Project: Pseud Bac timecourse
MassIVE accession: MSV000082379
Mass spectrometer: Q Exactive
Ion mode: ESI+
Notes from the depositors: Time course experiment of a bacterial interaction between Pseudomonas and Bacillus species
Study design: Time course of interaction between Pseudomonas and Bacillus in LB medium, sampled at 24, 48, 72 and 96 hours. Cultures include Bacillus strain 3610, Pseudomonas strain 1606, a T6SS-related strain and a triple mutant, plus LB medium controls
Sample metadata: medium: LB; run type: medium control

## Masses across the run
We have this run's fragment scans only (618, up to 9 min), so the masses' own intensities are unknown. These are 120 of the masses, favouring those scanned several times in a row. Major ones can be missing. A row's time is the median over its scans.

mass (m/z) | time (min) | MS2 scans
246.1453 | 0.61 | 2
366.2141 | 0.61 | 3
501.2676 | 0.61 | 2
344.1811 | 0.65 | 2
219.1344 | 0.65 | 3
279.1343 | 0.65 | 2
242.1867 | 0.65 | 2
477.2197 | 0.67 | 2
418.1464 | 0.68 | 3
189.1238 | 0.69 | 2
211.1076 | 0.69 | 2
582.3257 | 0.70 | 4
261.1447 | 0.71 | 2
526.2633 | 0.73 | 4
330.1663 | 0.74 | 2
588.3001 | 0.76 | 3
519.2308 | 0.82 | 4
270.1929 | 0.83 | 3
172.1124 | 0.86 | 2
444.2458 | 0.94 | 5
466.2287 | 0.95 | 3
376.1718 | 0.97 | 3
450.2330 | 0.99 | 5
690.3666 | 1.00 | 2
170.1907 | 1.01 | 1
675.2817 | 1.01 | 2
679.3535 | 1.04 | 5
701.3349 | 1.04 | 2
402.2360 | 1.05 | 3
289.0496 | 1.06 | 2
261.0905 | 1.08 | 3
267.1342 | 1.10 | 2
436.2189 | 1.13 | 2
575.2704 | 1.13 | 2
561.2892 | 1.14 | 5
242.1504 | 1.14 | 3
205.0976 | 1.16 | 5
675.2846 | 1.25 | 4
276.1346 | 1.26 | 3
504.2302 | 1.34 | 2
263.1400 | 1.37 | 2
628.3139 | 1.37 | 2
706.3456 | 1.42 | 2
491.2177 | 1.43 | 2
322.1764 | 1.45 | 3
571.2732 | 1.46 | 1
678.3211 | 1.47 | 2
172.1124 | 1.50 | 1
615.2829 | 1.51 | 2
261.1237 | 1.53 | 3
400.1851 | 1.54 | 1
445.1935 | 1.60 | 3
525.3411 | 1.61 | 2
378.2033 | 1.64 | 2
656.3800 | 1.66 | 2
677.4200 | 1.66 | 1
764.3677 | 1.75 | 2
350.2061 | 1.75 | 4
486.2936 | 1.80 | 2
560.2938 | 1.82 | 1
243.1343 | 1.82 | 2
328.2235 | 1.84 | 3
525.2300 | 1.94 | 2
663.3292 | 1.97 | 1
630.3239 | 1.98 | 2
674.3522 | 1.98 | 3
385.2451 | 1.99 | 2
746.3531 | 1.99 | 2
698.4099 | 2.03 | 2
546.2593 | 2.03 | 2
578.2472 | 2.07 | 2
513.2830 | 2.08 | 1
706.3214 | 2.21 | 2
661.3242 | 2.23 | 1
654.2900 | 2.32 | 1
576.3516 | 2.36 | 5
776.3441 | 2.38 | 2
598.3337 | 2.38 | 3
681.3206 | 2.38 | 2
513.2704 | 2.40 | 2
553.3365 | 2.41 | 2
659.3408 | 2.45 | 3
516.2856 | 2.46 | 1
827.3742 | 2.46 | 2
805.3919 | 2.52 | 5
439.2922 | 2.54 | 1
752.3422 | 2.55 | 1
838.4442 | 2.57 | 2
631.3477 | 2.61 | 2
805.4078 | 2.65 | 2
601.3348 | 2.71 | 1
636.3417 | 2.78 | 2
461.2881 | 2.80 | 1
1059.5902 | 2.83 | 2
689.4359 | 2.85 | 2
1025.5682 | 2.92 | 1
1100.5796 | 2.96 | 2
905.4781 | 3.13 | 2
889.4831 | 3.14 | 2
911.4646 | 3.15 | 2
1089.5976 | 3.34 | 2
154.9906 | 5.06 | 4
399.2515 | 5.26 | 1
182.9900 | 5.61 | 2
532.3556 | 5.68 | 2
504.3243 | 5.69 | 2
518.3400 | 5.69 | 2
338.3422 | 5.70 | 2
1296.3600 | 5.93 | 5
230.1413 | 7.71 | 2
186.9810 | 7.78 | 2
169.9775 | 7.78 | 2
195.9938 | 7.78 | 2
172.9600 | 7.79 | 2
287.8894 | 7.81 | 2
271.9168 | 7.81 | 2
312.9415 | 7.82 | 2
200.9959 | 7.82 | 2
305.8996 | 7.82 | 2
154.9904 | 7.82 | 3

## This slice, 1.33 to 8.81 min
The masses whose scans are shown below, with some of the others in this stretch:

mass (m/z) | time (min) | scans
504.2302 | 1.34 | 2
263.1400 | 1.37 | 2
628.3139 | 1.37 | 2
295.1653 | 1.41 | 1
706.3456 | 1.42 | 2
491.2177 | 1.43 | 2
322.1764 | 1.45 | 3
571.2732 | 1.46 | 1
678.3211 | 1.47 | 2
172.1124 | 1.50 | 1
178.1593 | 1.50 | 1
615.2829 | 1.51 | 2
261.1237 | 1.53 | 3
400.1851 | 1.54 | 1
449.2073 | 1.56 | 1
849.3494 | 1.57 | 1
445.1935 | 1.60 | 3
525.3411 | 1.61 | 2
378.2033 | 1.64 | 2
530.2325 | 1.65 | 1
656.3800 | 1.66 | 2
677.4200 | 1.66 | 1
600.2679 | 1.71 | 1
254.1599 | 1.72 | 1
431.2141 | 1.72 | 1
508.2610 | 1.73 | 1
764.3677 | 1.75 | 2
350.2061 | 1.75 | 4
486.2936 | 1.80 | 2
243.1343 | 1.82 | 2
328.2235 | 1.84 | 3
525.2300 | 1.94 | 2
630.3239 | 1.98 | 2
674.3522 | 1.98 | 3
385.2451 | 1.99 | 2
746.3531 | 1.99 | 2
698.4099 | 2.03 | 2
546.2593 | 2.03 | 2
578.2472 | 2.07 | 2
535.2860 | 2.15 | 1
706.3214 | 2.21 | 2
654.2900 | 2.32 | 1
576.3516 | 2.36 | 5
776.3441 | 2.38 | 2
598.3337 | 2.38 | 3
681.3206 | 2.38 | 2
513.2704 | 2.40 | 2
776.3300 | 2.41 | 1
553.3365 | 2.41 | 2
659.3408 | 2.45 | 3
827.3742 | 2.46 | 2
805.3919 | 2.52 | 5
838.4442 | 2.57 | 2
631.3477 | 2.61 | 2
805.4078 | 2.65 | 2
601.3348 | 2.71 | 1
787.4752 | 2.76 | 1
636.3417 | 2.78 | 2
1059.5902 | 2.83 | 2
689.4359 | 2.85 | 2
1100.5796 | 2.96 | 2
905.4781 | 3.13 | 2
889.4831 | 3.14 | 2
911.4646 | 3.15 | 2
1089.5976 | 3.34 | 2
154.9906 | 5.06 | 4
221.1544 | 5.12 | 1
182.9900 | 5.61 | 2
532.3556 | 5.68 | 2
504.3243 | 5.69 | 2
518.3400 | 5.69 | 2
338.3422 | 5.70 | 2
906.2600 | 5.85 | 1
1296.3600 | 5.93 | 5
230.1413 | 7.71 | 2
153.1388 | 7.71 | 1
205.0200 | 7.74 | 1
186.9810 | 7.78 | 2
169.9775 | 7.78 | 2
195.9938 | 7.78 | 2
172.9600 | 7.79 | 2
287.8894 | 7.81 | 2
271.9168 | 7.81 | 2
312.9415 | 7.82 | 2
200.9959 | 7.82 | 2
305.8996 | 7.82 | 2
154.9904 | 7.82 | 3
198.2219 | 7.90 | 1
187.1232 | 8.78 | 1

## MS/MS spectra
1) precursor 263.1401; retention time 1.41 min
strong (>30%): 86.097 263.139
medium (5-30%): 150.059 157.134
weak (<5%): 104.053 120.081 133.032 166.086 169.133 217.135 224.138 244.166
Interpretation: Low-mass fragments fit 157.134 C8H17N2O+, 86.097 C5H12N+. Commonly read as 86.097 (leucine or isoleucine immonium), though other structures fit. Candidate ion formulas, none certain: C14H19N2O3+, score 0.88.

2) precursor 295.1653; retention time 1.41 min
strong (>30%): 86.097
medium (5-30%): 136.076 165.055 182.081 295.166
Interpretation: Tentatively H-Leu-Tyr-OH, CC(C)CC(N)C(=O)NC(Cc1ccc(O)cc1)C(=O)O or a related isomer (C15H22N2O4, [M+H]+). (p = 0.65).
Annotated peaks: 86.097: C5H12N+; 136.076: C8H10NO+; 165.055: C9H9O3+; 182.081: C9H12NO3+; 295.166: precursor

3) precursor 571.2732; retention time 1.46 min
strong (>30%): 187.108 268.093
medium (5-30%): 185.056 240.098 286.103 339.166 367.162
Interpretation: Ion C24H39N6O10+, likely [M+H]+ of C24H38N6O10; structure open. (p = 0.83).
Annotated peaks: 185.056: C7H9N2O4+; 187.108: C8H15N2O3+; 240.098: C10H14N3O4+; 268.093: C11H14N3O5+; 286.103: C11H16N3O6+

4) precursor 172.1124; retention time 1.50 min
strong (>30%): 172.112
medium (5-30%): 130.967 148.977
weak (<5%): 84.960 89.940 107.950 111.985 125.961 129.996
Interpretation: Reads as inorganic or metal-containing ion. (p = 0.80)

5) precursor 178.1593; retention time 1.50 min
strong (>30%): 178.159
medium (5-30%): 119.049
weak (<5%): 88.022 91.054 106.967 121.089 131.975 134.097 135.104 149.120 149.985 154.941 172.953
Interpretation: Ion formula probably C12H20N+. This spectrum alone may not be enough to confirm it.

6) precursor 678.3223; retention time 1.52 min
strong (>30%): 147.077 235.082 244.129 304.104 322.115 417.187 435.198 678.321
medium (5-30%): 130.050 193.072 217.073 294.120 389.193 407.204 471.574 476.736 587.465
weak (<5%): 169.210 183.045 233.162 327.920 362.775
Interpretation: Ion formula probably C29H44N9O10+. (p = 0.85). Class: Polypeptides.
Annotated peaks: 130.050: C5H8NO3+; 147.077: C5H11N2O3+; 193.072: C8H9N4O2+; 217.073: C10H9N4O2+; 244.129: C10H18N3O4+; 678.321: precursor

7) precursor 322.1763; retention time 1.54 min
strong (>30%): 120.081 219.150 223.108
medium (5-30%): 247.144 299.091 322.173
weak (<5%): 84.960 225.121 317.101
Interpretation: Likely Val-Phe-Gly, CC(C)C(N)C(=O)NC(Cc1ccccc1)C(=O)NCC(=O)O or a close isomer (C16H23N3O4, [M+H]+). (p = 0.77).
Annotated peaks: 120.081: C8H10N+; 219.150: C13H19N2O+; 223.108: C11H15N2O3+ (loss of C5H9NO); 247.144: C14H19N2O2+ (loss of C2H5NO2); 322.173: precursor

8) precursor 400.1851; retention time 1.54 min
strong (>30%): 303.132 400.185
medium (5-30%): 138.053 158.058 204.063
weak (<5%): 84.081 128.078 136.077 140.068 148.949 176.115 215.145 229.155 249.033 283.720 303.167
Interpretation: Tentatively Tyr-Val-Pro, CC(C)C(NC(=O)C(N)Cc1ccc(O)cc1)C(=O)N1CCCC1C(=O)O or a related isomer (C19H27N3O5, [M+Na]+). (p = 0.52).
Chance of each structure for C19H27N3O5 [M+Na]+: 19% Tyr-Val-Pro, CC(C)C(NC(=O)C(N)Cc1ccc(O)cc1)C(=O)N1CCCC1C(=O)O; 12% Val-Tyr-Pro, CC(C)C(N)C(=O)NC(Cc1ccc(O)cc1)C(=O)N1CCCC1C(=O)O; 69% none of these
Annotated peaks: 138.053: C5H9NNaO2+; 158.058: C8H9NNaO+; 204.063: C9H11NNaO3+; 303.132: C14H20N2NaO4+ (loss of C5H7NO); 400.185: precursor

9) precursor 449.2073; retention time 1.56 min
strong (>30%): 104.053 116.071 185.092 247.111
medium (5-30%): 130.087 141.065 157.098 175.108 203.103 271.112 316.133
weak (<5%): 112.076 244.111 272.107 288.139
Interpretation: Tentatively CSCCC(NC(=O)C(NC(=O)C(N)C(C)O)C(C)O)C(=O)N1CCCC1C(=O)O or a related isomer (C18H32N4O7S, [M+H]+). (p = 0.55). Class: Carboxylic acids and derivatives.
Annotated peaks: 104.053: C4H10NS+; 116.071: C5H10NO2+; 130.087: C6H12NO2+; 141.065: C6H9N2O2+; 157.098: C7H13N2O2+; 175.108: C7H15N2O3+; 185.092: C8H13N2O3+; 203.103: C8H15N2O4+; 247.111: C10H19N2O3S+; 271.112: C12H19N2O3S+; 316.133: C13H22N3O4S+

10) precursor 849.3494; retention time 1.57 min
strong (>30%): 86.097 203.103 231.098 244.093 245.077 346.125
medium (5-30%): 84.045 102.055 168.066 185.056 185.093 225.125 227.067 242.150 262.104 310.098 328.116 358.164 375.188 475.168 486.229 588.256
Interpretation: Ion C33H53N8O18+, likely [M+H]+ of C33H52N8O18; structure open. This scan alone may not settle the call. (p = 0.80).
Annotated peaks: 84.045: C4H6NO+; 86.097: C5H12N+; 102.055: C4H8NO2+; 168.066: C8H10NO3+; 185.056: C7H9N2O4+; 185.093: C8H13N2O3+; 203.103: C8H15N2O4+; 225.125: C11H17N2O3+; 231.098: C9H15N2O5+; 242.150: C11H20N3O3+; 244.093: C9H14N3O5+; 328.116: C14H14N7O3+

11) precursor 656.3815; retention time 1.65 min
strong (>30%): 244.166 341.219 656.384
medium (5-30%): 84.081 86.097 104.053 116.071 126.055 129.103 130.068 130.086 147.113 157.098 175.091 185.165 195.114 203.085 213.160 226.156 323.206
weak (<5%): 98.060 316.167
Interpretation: Low-mass fragments fit 147.113 C6H15N2O2+, 130.086 C6H12NO2+, 129.103 C6H13N2O+, 126.055 C6H8NO2+, 116.071 C5H10NO2+, 86.097 C5H12N+, 84.081 C5H10N+. Commonly read as 86.097 (leucine or isoleucine immonium), though other structures fit.

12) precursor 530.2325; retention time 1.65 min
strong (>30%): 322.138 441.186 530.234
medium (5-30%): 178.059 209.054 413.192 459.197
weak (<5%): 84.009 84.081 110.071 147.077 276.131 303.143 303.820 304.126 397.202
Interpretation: Ion C22H33N7NaO7+, likely [M+Na]+ of C22H33N7O7; structure open. This ion alone may not settle the call. (p = 0.88).
Annotated peaks: 110.071: C5H8N3+; 178.059: C6H9N3NaO2+; 209.054: C7H10N2NaO4+; 441.186: C19H26N6NaO5+ (loss of C3H7NO2); 530.234: precursor

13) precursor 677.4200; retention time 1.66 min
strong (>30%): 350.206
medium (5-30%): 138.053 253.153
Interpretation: Ion formula probably C32H58N6NaO8+. (p = 0.89).
Annotated peaks: 138.053: C5H9NNaO2+; 253.153: C11H22N2NaO3+; 350.206: C16H29N3NaO4+

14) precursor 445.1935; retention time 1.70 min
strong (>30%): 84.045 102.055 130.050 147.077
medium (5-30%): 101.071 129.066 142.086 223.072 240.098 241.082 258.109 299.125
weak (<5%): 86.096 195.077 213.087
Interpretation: Reads as magnesium adduct ion (MgC16H36NO9Cl+). (p = 0.55)

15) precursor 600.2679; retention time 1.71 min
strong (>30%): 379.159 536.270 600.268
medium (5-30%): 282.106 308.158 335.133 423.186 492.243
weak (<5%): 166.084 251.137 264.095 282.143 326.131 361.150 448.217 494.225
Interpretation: Ion C24H43N5NaO9S+, likely [M+Na]+ of C24H43N5O9S; structure open. This ion alone may not settle the call. (p = 0.85).
Annotated peaks: 423.186: C17H28N4NaO7+; 492.243: C21H35N5NaO7+; 536.270: C23H39N5NaO8+ (loss of CH4OS); 600.268: precursor

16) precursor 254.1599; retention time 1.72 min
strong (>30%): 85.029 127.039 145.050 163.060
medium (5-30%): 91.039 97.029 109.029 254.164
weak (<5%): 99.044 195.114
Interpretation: Ion C10H24NO6+, likely [M+NH4]+ of C10H20O6; structure open. Some main peaks are unassigned, so the spectrum may be mixed.

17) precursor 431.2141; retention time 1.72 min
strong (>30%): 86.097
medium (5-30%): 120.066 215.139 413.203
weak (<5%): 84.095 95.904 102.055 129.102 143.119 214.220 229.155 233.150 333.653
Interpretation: Ion formula probably C18H31N4O8+. (p = 0.54).
Annotated peaks: 86.097: C5H12N+; 102.055: C4H8NO2+; 120.066: C4H10NO3+; 215.139: C10H19N2O3+; 413.203: C18H29N4O7+ (loss of H2O)

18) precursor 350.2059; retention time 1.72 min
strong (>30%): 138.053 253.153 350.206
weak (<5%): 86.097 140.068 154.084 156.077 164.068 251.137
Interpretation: Ion C16H29N3NaO4+, likely [M+Na]+ of C16H29N3O4; structure open. (p = 0.99). Class: Carboxylic acids and derivatives.
Chance of each structure for C16H29N3O4 [M+Na]+: 22% Val-Leu-Pro, CC(C)CC(NC(=O)C(N)C(C)C)C(=O)N1CCCC1C(=O)O; 14% Val-Ile-Pro, CCC(C)C(NC(=O)C(N)C(C)C)C(=O)N1CCCC1C(=O)O; 64% none of these
Annotated peaks: 86.097: C5H12N+; 138.053: C5H9NNaO2+; 140.068: C5H11NNaO2+; 154.084: C6H13NNaO2+; 164.068: C7H11NNaO2+; 253.153: C11H22N2NaO3+ (loss of C5H7NO); 350.206: precursor

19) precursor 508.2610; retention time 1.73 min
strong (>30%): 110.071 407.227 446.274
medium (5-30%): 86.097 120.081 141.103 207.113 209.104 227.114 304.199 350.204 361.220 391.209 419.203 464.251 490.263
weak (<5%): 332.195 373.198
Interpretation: Low-mass fragments fit 141.103 C7H13N2O+, 120.081 C8H10N+, 110.071 C5H8N3+, 86.097 C5H12N+. Commonly read as 110.071 (histidine immonium), though other structures fit.

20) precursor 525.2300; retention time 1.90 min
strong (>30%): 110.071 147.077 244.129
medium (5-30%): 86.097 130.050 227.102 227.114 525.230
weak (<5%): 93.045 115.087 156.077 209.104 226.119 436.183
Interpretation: Low-mass fragments fit 147.077 C5H11N2O3+, 130.050 C5H8NO3+, 110.071 C5H8N3+, 86.097 C5H12N+. Commonly read as 110.071 (histidine immonium), 86.097 (leucine or isoleucine immonium), though other structures fit.

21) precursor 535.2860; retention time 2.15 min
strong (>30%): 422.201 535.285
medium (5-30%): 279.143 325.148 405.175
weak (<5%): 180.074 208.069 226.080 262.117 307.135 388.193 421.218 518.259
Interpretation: Ion C23H40N6NaO7+, likely [M+Na]+ of C23H40N6O7; structure open. (p = 0.83).
Annotated peaks: 226.080: C7H13N3NaO4+; 405.175: C17H26N4NaO6+; 422.201: C17H29N5NaO6+; 518.259: C23H37N5NaO7+ (loss of NH3); 535.285: precursor

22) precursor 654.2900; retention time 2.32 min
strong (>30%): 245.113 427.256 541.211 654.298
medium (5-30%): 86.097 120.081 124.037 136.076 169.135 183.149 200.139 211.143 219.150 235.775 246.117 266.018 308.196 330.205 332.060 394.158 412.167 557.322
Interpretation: Low-mass fragments fit 120.081 C8H10N+, 86.097 C5H12N+. Commonly read as 86.097 (leucine or isoleucine immonium), though other structures fit.

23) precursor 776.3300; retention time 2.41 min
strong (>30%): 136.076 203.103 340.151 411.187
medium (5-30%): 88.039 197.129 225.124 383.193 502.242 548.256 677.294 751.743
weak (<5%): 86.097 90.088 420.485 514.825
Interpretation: Low-mass fragments fit 136.076 C8H10NO+, 88.039 C3H6NO2+. Commonly read as 136.076 (tyrosine immonium), though other structures fit.

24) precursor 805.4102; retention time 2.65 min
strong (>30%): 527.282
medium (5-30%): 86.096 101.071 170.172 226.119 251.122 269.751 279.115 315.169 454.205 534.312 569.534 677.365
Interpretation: Low-mass fragments fit 101.071 C4H9N2O+, 86.096 C5H12N+.

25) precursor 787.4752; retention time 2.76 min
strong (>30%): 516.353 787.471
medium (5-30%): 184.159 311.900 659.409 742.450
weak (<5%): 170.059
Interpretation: Ion formula probably C37H64N8NaO9+. This ion alone may not settle the call. (p = 0.71).
Annotated peaks: 170.059: C9H6N4+•; 742.450: C36H61N7NaO8+ (loss of CH3NO); 787.471: precursor

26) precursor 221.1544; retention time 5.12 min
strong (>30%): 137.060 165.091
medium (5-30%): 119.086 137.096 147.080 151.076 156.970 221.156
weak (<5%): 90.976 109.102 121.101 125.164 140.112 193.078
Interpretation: Tentatively 2,6-Di-tert-butyl-1,4-benzoquinone, CC(C)(C)C1=CC(=O)C=C(C(C)(C)C)C1=O (C14H20O2, [M+H]+). (p = 0.63).
Chance of each structure for C14H20O2 [M+H]+: 63% 2,6-Di-tert-butyl-1,4-benzoquinone, CC(C)(C)C1=CC(=O)C=C(C(C)(C)C)C1=O; 7% CC(C)(C)C1=CC(=O)C(C(C)(C)C)=CC1=O; 6% 2,2,5,7,8-Pentamethyl-6-chromanol, Cc1c(C)c2c(c(C)c1O)CCC(C)(C)O2; 4% 2,6-di(butan-2-yl)cyclohexa-2,5-diene-1,4-dione, CCC(C)C1=CC(=O)C=C(C(C)CC)C1=O; 20% none of these
Annotated peaks: 119.086: C9H11+; 137.060: C8H9O2+ (loss of C6H12); 137.096: C9H13O+ (loss of C5H8O); 147.080: C10H11O+ (loss of C4H10O); 151.076: C9H11O2+ (loss of C5H10); 165.091: C10H13O2+ (loss of C4H8); 221.156: precursor

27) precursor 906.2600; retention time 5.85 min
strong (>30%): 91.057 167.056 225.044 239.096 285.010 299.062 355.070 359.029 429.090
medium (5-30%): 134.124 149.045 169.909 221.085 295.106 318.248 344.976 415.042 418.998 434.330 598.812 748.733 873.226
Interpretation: Reads as siloxane background ion. (p = 0.95)

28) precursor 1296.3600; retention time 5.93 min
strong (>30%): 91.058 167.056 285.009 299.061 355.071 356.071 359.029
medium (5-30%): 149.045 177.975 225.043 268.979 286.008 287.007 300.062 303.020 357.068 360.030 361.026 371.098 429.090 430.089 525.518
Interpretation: Reads as siloxane background ion. (p = 0.95)

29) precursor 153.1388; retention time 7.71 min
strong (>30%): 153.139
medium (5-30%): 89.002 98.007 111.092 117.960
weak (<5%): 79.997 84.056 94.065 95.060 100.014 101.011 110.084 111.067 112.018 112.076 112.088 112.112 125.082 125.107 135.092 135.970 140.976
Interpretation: Ion formula probably C9H17N2+. This spectrum alone may not be enough to confirm it.

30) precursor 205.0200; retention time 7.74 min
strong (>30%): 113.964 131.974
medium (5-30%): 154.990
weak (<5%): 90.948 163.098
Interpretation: Reads as inorganic or metal-containing ion. (p = 0.80)

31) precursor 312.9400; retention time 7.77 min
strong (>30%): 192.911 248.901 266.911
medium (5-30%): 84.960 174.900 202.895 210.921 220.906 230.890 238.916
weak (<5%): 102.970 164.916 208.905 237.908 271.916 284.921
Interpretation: Reads as inorganic or metal-containing ion. (p = 0.80)

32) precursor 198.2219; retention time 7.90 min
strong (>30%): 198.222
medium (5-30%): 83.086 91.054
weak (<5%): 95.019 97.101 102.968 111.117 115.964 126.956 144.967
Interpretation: The ion is C13H28N+.

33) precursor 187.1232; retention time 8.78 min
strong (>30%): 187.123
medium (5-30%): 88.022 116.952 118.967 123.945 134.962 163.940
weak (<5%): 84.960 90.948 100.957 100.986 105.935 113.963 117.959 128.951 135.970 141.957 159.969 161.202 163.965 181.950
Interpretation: Reads as inorganic or metal-containing ion. (p = 0.80)

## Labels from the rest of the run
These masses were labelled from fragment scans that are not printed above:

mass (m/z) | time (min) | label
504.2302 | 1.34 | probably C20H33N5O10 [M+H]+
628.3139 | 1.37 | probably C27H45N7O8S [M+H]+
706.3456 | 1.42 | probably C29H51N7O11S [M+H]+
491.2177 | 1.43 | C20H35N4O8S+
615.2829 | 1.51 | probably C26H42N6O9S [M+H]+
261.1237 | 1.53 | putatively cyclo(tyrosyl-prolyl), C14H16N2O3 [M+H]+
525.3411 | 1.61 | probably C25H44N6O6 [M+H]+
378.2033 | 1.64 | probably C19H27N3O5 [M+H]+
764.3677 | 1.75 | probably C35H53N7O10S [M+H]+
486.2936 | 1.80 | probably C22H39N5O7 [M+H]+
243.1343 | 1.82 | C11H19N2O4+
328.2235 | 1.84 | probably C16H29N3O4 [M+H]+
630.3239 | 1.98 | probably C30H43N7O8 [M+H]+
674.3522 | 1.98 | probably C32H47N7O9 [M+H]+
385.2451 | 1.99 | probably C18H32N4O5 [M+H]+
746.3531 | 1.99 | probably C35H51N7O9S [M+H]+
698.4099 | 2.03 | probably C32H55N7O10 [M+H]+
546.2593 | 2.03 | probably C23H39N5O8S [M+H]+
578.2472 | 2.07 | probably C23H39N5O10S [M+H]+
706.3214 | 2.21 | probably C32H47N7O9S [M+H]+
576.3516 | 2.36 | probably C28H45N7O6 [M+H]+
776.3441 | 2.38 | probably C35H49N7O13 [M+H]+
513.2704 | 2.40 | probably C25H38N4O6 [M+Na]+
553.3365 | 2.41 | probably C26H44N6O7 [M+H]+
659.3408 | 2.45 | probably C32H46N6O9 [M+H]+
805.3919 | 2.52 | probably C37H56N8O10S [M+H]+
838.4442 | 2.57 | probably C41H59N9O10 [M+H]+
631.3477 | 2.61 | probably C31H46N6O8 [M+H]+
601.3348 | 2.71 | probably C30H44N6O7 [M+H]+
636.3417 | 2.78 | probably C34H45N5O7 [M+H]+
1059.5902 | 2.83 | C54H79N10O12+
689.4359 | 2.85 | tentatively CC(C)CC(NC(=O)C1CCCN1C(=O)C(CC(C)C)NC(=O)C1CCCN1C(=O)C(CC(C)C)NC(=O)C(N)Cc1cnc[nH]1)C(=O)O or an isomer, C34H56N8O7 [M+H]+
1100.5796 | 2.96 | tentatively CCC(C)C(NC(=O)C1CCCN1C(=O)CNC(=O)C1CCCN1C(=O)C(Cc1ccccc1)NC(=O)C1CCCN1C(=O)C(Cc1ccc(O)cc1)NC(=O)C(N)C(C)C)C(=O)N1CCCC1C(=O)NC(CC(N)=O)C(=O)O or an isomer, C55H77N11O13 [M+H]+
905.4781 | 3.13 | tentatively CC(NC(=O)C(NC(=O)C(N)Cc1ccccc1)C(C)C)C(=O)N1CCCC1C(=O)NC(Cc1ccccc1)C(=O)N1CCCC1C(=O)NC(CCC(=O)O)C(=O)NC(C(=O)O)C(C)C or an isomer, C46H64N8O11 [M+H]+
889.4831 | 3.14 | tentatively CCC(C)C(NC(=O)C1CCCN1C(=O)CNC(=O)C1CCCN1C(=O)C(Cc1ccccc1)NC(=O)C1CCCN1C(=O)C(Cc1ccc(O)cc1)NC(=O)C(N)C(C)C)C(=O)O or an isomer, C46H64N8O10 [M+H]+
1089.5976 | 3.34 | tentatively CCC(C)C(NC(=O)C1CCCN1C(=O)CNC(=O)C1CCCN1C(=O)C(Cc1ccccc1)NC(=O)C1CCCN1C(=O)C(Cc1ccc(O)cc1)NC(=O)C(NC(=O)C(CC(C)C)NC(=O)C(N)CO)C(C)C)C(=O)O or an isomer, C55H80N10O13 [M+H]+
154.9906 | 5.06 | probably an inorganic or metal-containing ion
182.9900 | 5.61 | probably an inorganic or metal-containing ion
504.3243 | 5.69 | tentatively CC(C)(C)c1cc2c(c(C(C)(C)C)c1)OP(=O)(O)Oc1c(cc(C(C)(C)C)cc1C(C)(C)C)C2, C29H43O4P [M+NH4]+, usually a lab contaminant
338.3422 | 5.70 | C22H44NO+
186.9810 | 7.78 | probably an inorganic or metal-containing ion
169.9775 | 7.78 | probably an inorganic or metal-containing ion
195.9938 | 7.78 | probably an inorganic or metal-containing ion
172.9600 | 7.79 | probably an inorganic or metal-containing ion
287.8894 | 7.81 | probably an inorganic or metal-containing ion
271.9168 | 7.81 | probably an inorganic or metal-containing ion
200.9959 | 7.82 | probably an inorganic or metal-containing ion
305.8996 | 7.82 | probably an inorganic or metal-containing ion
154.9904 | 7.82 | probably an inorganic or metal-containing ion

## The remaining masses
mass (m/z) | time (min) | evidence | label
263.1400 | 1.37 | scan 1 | unlabelled
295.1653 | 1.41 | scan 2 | tentatively H-Leu-Tyr-OH or an isomer, C15H22N2O4 [M+H]+
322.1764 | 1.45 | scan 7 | likely Val-Phe-Gly or an isomer, C16H23N3O4 [M+H]+
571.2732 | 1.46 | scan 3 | probably C24H38N6O10 [M+H]+
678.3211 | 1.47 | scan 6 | tentatively C29H44N9O10+
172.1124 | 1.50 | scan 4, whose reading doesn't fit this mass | unlabelled
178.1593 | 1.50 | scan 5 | tentatively C12H20N+
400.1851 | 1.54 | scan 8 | tentatively Tyr-Val-Pro or an isomer, C19H27N3O5 [M+Na]+
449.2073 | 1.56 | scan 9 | tentatively CSCCC(NC(=O)C(NC(=O)C(N)C(C)O)C(C)O)C(=O)N1CCCC1C(=O)O or an isomer, C18H32N4O7S [M+H]+
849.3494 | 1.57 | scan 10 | probably C33H52N8O18 [M+H]+
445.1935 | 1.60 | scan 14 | probably a magnesium adduct ion
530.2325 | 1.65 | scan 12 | probably C22H33N7O7 [M+Na]+
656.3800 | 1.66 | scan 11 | unlabelled
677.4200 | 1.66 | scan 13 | tentatively C32H58N6NaO8+
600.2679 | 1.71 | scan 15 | probably C24H43N5O9S [M+Na]+
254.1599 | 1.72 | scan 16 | probably C10H20O6 [M+NH4]+ (the spectrum may be mixed)
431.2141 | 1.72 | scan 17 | tentatively C18H31N4O8+
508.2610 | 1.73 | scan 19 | unlabelled
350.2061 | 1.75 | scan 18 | probably C16H29N3O4 [M+Na]+
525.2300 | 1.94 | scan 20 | unlabelled
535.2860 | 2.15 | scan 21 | probably C23H40N6O7 [M+Na]+
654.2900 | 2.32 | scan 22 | unlabelled
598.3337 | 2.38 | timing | probably [M+Na]+ of the molecule that gives 576.3516 (C28H45N7O6)
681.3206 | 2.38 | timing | probably [M+Na]+ of the molecule that gives 659.3408 (C32H46N6O9)
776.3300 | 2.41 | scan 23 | unlabelled
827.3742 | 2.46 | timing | probably [M+Na]+ of the molecule that gives 805.3919 (C37H56N8O10S)
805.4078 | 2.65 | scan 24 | unlabelled
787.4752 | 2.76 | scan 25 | tentatively C37H64N8NaO9+
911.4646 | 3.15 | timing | probably [M+Na]+ of the molecule that gives 889.4831 (C46H64N8O10)
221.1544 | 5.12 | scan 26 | tentatively 2,6-Di-tert-butyl-1,4-benzoquinone, C14H20O2 [M+H]+, usually a lab contaminant
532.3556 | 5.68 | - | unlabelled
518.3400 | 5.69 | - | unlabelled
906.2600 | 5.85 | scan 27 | probably a siloxane background ion
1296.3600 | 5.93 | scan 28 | probably a siloxane background ion
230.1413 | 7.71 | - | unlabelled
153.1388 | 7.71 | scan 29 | tentatively C9H17N2+
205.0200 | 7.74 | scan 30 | probably an inorganic or metal-containing ion
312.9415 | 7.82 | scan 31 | probably an inorganic or metal-containing ion
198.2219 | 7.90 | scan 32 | probably C13H28N+
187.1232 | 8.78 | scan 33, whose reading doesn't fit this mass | unlabelled

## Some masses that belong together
- At 2.36 min, 2 masses probably come from one molecule, C28H45N7O6: 576.3516 [M+H]+ and 598.3337 [M+Na]+.
- At 2.45 min, 2 masses probably come from one molecule, C32H46N6O9: 659.3408 [M+H]+ and 681.3206 [M+Na]+.
- At 2.52 min, 2 masses probably come from one molecule, C37H56N8O10S: 805.3919 [M+H]+ and 827.3742 [M+Na]+.
- At 3.14 min, 2 masses probably come from one molecule, tentatively CCC(C)C(NC(=O)C1CCCN1C(=O)CNC(=O)C1CCCN1C(=O)C(Cc1ccccc1)NC(=O)C1CCCN1C(=O)C(Cc1ccc(O)cc1)NC(=O)C(N)C(C)C)C(=O)O or an isomer (C46H64N8O10): 889.4831 [M+H]+ and 911.4646 [M+Na]+.